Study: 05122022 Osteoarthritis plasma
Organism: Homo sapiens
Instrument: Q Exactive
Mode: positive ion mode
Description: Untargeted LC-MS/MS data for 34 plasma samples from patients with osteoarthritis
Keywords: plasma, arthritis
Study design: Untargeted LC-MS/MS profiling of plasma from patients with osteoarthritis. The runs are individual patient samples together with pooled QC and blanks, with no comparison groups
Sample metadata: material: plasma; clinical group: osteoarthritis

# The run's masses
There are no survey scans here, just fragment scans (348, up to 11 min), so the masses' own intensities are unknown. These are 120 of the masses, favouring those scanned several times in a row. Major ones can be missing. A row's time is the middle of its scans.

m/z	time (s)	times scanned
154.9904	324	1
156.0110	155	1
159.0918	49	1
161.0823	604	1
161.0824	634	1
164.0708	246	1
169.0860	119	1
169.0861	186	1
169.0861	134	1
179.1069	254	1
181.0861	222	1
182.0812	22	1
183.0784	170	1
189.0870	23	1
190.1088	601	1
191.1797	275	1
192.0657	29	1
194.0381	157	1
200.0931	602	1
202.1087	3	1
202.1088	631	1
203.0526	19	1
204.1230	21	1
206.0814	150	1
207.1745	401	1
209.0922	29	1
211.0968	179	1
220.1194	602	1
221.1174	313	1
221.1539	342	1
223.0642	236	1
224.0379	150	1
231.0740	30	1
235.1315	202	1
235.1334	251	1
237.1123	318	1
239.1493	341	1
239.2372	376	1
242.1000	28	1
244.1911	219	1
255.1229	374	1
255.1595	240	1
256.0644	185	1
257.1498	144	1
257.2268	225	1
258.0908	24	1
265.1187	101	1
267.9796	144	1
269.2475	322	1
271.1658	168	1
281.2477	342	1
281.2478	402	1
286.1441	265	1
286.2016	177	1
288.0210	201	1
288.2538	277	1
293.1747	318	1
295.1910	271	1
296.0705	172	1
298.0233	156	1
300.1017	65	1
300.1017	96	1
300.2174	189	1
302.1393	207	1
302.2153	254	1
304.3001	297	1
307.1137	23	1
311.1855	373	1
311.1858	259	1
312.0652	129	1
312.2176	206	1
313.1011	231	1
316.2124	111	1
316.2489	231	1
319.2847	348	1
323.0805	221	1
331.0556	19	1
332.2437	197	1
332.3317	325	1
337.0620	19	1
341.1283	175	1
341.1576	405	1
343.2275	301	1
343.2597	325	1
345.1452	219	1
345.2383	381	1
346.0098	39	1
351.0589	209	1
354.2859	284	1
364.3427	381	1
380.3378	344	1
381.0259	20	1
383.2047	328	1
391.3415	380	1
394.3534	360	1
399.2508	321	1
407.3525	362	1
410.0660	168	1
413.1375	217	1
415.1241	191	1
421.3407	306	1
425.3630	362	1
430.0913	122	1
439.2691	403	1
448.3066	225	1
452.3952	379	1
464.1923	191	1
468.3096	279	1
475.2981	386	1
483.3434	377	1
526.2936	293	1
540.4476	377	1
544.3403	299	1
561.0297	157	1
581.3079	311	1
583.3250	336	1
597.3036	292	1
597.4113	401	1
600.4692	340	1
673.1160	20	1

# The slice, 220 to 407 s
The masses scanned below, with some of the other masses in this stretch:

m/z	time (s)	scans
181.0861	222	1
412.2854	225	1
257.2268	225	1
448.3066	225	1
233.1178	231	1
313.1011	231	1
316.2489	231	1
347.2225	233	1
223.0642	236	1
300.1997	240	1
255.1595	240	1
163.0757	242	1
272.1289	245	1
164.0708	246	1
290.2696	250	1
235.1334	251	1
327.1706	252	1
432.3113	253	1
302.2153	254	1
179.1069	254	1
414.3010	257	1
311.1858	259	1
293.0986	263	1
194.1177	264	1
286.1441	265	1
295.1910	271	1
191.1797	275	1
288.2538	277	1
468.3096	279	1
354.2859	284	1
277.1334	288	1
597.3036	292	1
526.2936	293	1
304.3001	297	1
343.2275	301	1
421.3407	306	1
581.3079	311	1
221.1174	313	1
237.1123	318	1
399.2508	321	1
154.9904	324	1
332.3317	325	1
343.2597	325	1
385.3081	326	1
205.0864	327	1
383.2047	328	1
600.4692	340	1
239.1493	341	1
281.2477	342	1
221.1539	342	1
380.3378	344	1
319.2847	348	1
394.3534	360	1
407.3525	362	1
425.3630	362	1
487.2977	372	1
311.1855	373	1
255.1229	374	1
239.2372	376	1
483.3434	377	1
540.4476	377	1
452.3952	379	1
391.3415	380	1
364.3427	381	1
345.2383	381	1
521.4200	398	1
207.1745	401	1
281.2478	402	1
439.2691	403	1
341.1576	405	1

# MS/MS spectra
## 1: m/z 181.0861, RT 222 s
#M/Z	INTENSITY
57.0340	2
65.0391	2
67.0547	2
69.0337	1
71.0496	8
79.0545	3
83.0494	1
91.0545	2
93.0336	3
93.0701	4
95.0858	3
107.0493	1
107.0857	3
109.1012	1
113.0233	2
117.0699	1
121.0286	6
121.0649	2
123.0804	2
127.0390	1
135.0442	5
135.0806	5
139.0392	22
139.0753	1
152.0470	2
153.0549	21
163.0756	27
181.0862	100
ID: C10H13O3+; most likely C10H12O3 as [M+H]+. No structure assigned. Confidence 0.81.
Ranked candidates for C10H12O3 [M+H]+: 1-(2,4-Dihydroxyphenyl)-1-butanone, CCCC(=O)c1ccc(O)cc1O, p=0.07; 4-hydroxy-6-[(E)-pent-1-enyl]pyran-2-one, CCCC=Cc1cc(O)cc(=O)o1, p=0.05; other, p=0.88

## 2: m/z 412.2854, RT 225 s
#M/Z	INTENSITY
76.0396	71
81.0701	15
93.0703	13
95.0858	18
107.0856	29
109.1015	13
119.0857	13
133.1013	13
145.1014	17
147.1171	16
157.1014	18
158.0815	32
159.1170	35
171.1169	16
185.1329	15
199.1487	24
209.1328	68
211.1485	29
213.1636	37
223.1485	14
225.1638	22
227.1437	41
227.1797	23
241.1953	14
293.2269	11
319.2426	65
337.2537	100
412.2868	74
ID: Assigned ions: 337.2537 C24H33O+, 319.2426 C24H31+, 227.1437 C16H19O+, 213.1636 C16H21+, 209.1328 C16H17+, 76.0396 C2H6NO2+. The ion is C26H38NO3+. Confidence 0.99.

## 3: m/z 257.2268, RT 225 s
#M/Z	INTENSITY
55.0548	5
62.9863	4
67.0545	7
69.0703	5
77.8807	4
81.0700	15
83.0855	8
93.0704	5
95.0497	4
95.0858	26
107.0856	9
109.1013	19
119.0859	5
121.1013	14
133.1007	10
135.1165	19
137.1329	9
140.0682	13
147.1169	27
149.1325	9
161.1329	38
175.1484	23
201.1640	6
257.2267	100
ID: The ion is C19H29+. Confidence 1.00.
Ranked candidates: Androstane-3,17-diol, CC12CCC3C(CCC4CC(O)CCC43C)C1CCC2O as [M+H-2H2O]+, p=0.17; CC12CCCC1C1CC=C3CC(O)CCC3(C)C1CC2 as [M+H-H2O]+, p=0.09; CC12CCCC=C1CCC1C2CCC2(C)C(O)CCC12 as [M+H-H2O]+, p=0.09; other, p=0.65

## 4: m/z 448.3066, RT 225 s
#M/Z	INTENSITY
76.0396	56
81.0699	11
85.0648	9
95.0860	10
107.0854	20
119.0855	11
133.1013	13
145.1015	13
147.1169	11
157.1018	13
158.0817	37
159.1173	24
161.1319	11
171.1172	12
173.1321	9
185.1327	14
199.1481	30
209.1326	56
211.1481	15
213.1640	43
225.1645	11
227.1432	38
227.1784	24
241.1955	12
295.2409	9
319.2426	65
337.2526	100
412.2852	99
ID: glycocholic acid, C26H43NO6, [M+H-H2O]+, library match (level 2). SMILES CC(CCC(=O)NCC(=O)O)C1CCC2C3C(O)CC4CC(O)CCC4(C)C3CC(O)C12C. (Lipids and lipid-like molecules / Steroids and steroid derivatives)

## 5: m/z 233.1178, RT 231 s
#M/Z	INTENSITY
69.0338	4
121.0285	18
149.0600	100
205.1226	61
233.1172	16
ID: Peaks explained: 205.1226 C13H17O2+, 149.0600 C9H9O2+, 121.0285 C7H5O2+, 69.0338 C4H5O+. The ion is C14H17O3+. Confidence 1.00. Class: Organooxygen compounds.

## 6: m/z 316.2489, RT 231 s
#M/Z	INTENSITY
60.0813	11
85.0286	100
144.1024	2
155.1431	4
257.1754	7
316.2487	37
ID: Lipid CAR 10:0 (C17H33NO4, [M+H]+), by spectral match. Belongs to acylcarnitine.

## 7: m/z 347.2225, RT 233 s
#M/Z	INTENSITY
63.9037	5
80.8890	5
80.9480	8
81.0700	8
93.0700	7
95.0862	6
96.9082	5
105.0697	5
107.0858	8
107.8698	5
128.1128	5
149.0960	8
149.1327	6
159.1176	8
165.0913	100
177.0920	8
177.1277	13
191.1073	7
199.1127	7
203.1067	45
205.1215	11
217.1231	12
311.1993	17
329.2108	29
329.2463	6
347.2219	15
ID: Assigned product ions: 203.1067 C13H15O2+, 165.0913 C10H13O2+. The ion is C21H31O4+. Confidence 1.00.

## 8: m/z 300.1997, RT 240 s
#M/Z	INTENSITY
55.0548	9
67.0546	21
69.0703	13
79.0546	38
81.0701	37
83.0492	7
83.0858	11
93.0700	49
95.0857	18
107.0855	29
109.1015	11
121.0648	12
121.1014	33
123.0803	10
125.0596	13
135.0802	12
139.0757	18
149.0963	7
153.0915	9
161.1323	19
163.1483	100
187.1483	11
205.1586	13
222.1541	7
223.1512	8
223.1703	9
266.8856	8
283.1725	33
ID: Peaks explained: 163.1483 C12H19+, 93.0700 C7H9+, 79.0546 C6H7+. The ion is C16H30NO2S+. Confidence 0.93.

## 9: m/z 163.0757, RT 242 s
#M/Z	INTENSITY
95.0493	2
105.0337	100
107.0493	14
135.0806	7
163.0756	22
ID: The ion is C10H11O2+. Confidence 1.00.

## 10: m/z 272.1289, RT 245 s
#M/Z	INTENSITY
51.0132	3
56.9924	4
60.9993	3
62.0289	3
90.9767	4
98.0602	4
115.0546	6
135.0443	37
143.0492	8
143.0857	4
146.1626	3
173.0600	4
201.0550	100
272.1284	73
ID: C16H17NO3, [M+H]+: Piperyline or an isomer (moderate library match). O=C(C=CC=Cc1ccc2c(c1)OCO2)N1CCCC1

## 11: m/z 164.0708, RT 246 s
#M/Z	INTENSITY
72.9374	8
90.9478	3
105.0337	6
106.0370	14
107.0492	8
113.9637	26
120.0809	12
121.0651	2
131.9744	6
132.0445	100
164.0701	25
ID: The ion is C9H10NO2+. Confidence 0.94.

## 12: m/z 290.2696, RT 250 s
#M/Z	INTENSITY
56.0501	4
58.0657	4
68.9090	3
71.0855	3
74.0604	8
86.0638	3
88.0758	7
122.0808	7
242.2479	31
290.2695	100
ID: The ion is C16H36NO3+. Confidence 0.99. Class: Organonitrogen compounds.

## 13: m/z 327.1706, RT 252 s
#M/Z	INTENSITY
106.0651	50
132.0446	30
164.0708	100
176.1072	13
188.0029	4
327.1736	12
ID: C19H23N2O3+; most likely C19H22N2O3 as [M+H]+. No structure assigned. Confidence 0.99.
Ranked candidates for C19H22N2O3 [M+H]+: COC(=O)Nc1ccc(Cc2ccc(NC(=O)C(C)C)cc2)cc1, p=0.44; other, p=0.56

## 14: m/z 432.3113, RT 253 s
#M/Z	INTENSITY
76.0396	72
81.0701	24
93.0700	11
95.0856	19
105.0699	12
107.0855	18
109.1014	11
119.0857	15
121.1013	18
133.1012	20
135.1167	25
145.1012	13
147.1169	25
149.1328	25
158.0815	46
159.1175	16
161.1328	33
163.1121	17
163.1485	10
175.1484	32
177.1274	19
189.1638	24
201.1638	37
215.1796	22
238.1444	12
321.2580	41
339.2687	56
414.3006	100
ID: Putatively Glycoursodeoxycholic acid (C26H43NO5, [M+H-H2O]+): CC(CCC(=O)NCC(=O)O)C1CCC2C3C(O)CC4CC(O)CCC4(C)C3CCC12C. (Steroids and steroid derivatives)

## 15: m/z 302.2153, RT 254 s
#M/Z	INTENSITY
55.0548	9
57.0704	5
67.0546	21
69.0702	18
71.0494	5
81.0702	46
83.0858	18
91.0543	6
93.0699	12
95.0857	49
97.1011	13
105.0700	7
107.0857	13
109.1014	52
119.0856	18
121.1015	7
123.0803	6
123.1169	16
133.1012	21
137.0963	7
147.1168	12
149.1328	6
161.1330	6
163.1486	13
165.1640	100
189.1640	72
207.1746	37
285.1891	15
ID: Fragment formulas: 207.1746 C14H23O+, 189.1640 C14H21+, 165.1640 C12H21+, 109.1014 C8H13+, 95.0857 C7H11+, 81.0702 C6H9+. Tentative composition C16H32NO2S+. Confidence 0.81.

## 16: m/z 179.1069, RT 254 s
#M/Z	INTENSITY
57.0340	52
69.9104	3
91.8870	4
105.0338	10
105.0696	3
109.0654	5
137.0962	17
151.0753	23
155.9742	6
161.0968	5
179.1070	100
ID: The ion is C11H15O2+. Confidence 1.00.

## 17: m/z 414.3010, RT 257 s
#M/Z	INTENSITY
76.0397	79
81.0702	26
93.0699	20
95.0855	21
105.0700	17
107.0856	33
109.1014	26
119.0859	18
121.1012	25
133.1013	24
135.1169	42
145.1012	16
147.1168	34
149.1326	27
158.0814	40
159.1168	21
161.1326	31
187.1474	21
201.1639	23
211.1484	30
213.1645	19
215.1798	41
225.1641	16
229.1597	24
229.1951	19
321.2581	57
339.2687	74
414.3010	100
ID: Appears at about the same time as scan 14, and together they fit one molecule, C26H43NO5, as [M+H-H2O]+ there and [M+H-2H2O]+ here. That would make the ion C26H40NO3+.

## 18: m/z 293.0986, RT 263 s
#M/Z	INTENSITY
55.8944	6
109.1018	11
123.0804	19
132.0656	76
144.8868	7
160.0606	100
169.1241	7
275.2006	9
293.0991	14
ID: Assigned product ions: 160.0606 C6H10NO4+, 132.0656 C5H10NO3+. [M+H]+ of C10H16N2O8; probably EDTA, O=C(O)CN(CCN(CC(=O)O)CC(=O)O)CC(=O)O or a near isomer. Confidence 0.82. Class: Carboxylic acids and derivatives.
Ranked candidates for C10H16N2O8 [M+H]+: EDTA, O=C(O)CN(CCN(CC(=O)O)CC(=O)O)CC(=O)O, p=0.45; other, p=0.55

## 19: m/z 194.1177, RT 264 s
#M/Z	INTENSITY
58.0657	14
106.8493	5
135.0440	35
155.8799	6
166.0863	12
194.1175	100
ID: C11H16NO2+; most likely C11H15NO2 as [M+H]+. No structure assigned. Confidence 0.93.
Ranked candidates for C11H15NO2 [M+H]+: 1,3-Benzodioxolylbutanamine, CCC(N)Cc1ccc2c(c1)OCO2, p=0.22; 3-[[ethyl(methyl)amino]methyl]benzoic acid, CCN(C)Cc1cccc(C(=O)O)c1, p=0.03; CNC(C)Cc1cccc(C(=O)O)c1 (in silico), p=0.03; other, p=0.72

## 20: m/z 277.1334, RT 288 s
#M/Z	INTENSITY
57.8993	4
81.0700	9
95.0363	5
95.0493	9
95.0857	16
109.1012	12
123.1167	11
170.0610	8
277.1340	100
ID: Tentative formulas, best first: C18H17N2O+, score 0.85. The first would be C18H16N2O as [M+H]+. Small ions: 123.1167 C9H15+, 109.1012 C8H13+, 95.0857 C7H11+, 95.0493 C6H7O+, 81.0700 C6H9+.

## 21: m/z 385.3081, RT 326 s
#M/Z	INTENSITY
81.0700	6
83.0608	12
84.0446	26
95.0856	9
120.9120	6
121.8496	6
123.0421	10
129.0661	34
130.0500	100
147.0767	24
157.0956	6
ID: [M+H]+ of C21H40N2O4; probably Gln-C16:0, CCCCCCCCCCCCCCCC(=O)NC(CCC(N)=O)C(=O)O or a near isomer. Confidence 0.88. Class: Carboxylic acids and derivatives.

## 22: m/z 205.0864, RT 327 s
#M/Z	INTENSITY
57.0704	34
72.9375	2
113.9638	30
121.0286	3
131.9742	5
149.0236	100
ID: Assigned ions: 149.0236 C8H5O3+, 57.0704 C4H9+. Likely Monobutyl phthalate, CCCCOC(=O)c1ccccc1C(=O)O (C12H14O4, [M+H-H2O]+). Confidence 0.73.
Ranked candidates for C12H14O4 [M+H-H2O]+: Monobutyl phthalate, CCCCOC(=O)c1ccccc1C(=O)O, p=0.73; other, p=0.27

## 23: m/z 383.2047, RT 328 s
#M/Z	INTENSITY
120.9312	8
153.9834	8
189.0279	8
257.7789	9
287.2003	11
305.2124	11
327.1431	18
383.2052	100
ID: Tentative composition C18H32NaO7+.

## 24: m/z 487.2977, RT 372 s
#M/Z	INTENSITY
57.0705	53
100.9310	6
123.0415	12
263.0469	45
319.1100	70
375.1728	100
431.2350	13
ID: Fragment formulas: 375.1728 C21H28O4P+, 319.1100 C17H20O4P+. Tentatively CC(C)(C)c1cc2c(c(C(C)(C)C)c1)OP(=O)(O)Oc1c(cc(C(C)(C)C)cc1C(C)(C)C)C2 (C29H43O4P, [M+H]+). Confidence 0.53. Class: Organic phosphoric acids and derivatives.
Ranked candidates for C29H43O4P [M+H]+: CC(C)(C)c1cc2c(c(C(C)(C)C)c1)OP(=O)(O)Oc1c(cc(C(C)(C)C)cc1C(C)(C)C)C2, p=0.53; CC(C)(C)c1ccc2c(C(C)(C)C)c1Cc1c(C(C)(C)C)ccc(c1C(C)(C)C)OP(=O)(O)O2, p=0.04; COP1(=O)Oc2c(cc(C(C)(C)C)cc2C(C)(C)C)-c2cc(C(C)(C)C)cc(C(C)(C)C)c2O1, p=0.04; CC(C)(C)c1cc2c(c(C(C)(C)C)c1)Cc1c(cc(C(C)(C)C)cc1C(C)(C)C)OP(=O)(O)O2, p=0.04; other, p=0.35

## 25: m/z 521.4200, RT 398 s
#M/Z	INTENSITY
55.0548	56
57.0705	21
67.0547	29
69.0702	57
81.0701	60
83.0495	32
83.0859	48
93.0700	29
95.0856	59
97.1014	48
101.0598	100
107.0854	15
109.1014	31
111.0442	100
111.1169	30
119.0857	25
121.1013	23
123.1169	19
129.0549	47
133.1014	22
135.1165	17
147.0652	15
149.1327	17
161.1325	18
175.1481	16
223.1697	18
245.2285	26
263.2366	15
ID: Tentative formulas, best first: C32H57O5+, score 0.89. The first would be C32H56O5 as [M+H]+. Small ions: 111.0442 C6H7O2+, 101.0598 C5H9O2+, 95.0856 C7H11+, 81.0701 C6H9+, 69.0702 C5H9+.

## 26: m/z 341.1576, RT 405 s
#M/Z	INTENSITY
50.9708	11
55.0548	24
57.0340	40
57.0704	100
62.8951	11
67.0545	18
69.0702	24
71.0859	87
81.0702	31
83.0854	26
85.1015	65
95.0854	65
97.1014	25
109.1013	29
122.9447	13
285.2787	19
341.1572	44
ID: Tentative composition C15H26NaO7+. The call may need more than this one scan. Confidence 0.77.

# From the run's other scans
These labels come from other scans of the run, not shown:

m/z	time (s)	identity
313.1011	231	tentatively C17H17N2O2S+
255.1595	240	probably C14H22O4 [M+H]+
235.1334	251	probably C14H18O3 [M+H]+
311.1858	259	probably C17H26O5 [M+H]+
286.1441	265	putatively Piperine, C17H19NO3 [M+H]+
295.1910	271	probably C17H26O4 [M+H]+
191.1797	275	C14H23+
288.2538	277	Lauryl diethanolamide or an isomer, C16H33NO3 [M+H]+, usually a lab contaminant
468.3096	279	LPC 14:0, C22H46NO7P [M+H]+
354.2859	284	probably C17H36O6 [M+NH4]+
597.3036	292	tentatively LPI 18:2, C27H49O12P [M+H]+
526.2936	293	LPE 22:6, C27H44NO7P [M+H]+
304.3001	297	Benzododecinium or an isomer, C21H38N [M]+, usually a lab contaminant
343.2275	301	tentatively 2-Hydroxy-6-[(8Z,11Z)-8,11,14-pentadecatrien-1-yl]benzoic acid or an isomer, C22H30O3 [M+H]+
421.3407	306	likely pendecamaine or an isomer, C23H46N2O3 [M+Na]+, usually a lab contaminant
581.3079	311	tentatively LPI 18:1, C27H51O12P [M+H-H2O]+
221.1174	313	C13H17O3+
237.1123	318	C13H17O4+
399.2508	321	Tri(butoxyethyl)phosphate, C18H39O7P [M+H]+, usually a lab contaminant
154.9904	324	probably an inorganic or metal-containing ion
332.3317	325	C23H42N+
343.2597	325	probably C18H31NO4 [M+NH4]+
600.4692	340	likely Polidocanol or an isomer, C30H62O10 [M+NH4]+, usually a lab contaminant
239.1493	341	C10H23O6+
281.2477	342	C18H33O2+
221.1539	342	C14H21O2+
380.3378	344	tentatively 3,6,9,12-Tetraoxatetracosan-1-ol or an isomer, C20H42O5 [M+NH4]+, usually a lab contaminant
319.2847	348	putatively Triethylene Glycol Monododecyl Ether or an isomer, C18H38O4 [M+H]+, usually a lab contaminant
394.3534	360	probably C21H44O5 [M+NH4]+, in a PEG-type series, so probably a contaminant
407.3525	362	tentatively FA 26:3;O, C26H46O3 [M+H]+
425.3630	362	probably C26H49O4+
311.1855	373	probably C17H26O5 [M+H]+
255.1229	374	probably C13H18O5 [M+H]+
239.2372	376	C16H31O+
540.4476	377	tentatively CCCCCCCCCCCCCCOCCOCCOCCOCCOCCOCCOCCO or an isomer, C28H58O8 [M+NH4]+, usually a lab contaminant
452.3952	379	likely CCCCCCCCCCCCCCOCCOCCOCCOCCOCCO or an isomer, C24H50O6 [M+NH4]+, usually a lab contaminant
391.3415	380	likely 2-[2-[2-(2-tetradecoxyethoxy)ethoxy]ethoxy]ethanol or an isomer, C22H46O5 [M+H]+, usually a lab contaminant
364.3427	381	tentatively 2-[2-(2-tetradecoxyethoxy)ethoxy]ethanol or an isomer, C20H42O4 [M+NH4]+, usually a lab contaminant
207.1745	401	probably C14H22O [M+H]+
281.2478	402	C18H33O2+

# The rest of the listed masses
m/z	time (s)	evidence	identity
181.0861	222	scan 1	probably C10H12O3 [M+H]+
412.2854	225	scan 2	C26H38NO3+
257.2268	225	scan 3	C19H29+
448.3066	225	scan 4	putatively glycocholic acid, C26H43NO6 [M+H-H2O]+
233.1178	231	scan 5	C14H17O3+
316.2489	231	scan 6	putatively CAR 10:0, C17H33NO4 [M+H]+
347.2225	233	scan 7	C21H31O4+
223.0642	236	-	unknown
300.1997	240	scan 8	C16H30NO2S+
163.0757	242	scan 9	C10H11O2+
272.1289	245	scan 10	tentatively Piperyline or an isomer, C16H17NO3 [M+H]+
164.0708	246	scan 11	C9H10NO2+
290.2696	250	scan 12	C16H36NO3+
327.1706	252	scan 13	probably C19H22N2O3 [M+H]+
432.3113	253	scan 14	putatively Glycoursodeoxycholic acid, C26H43NO5 [M+H-H2O]+
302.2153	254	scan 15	tentatively C16H32NO2S+
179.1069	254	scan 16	C11H15O2+
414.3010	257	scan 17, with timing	probably [M+H-2H2O]+ of the molecule that gives 432.3113 (putatively Glycoursodeoxycholic acid)
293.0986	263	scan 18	likely EDTA or an isomer, C10H16N2O8 [M+H]+, usually a lab contaminant
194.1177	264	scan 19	probably C11H15NO2 [M+H]+
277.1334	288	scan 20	unknown
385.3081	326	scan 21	likely Gln-C16:0 or an isomer, C21H40N2O4 [M+H]+
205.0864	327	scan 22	likely Monobutyl phthalate, C12H14O4 [M+H-H2O]+, usually a lab contaminant
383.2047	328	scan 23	tentatively C18H32NaO7+
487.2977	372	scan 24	tentatively CC(C)(C)c1cc2c(c(C(C)(C)C)c1)OP(=O)(O)Oc1c(cc(C(C)(C)C)cc1C(C)(C)C)C2, C29H43O4P [M+H]+, usually a lab contaminant
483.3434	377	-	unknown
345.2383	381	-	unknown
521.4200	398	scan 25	unknown
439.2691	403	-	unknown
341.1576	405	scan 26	tentatively C15H26NaO7+

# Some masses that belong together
- At 253 s, 2 masses probably come from one molecule, putatively Glycoursodeoxycholic acid (C26H43NO5): 432.3113 [M+H-H2O]+ and 414.3010 [M+H-2H2O]+.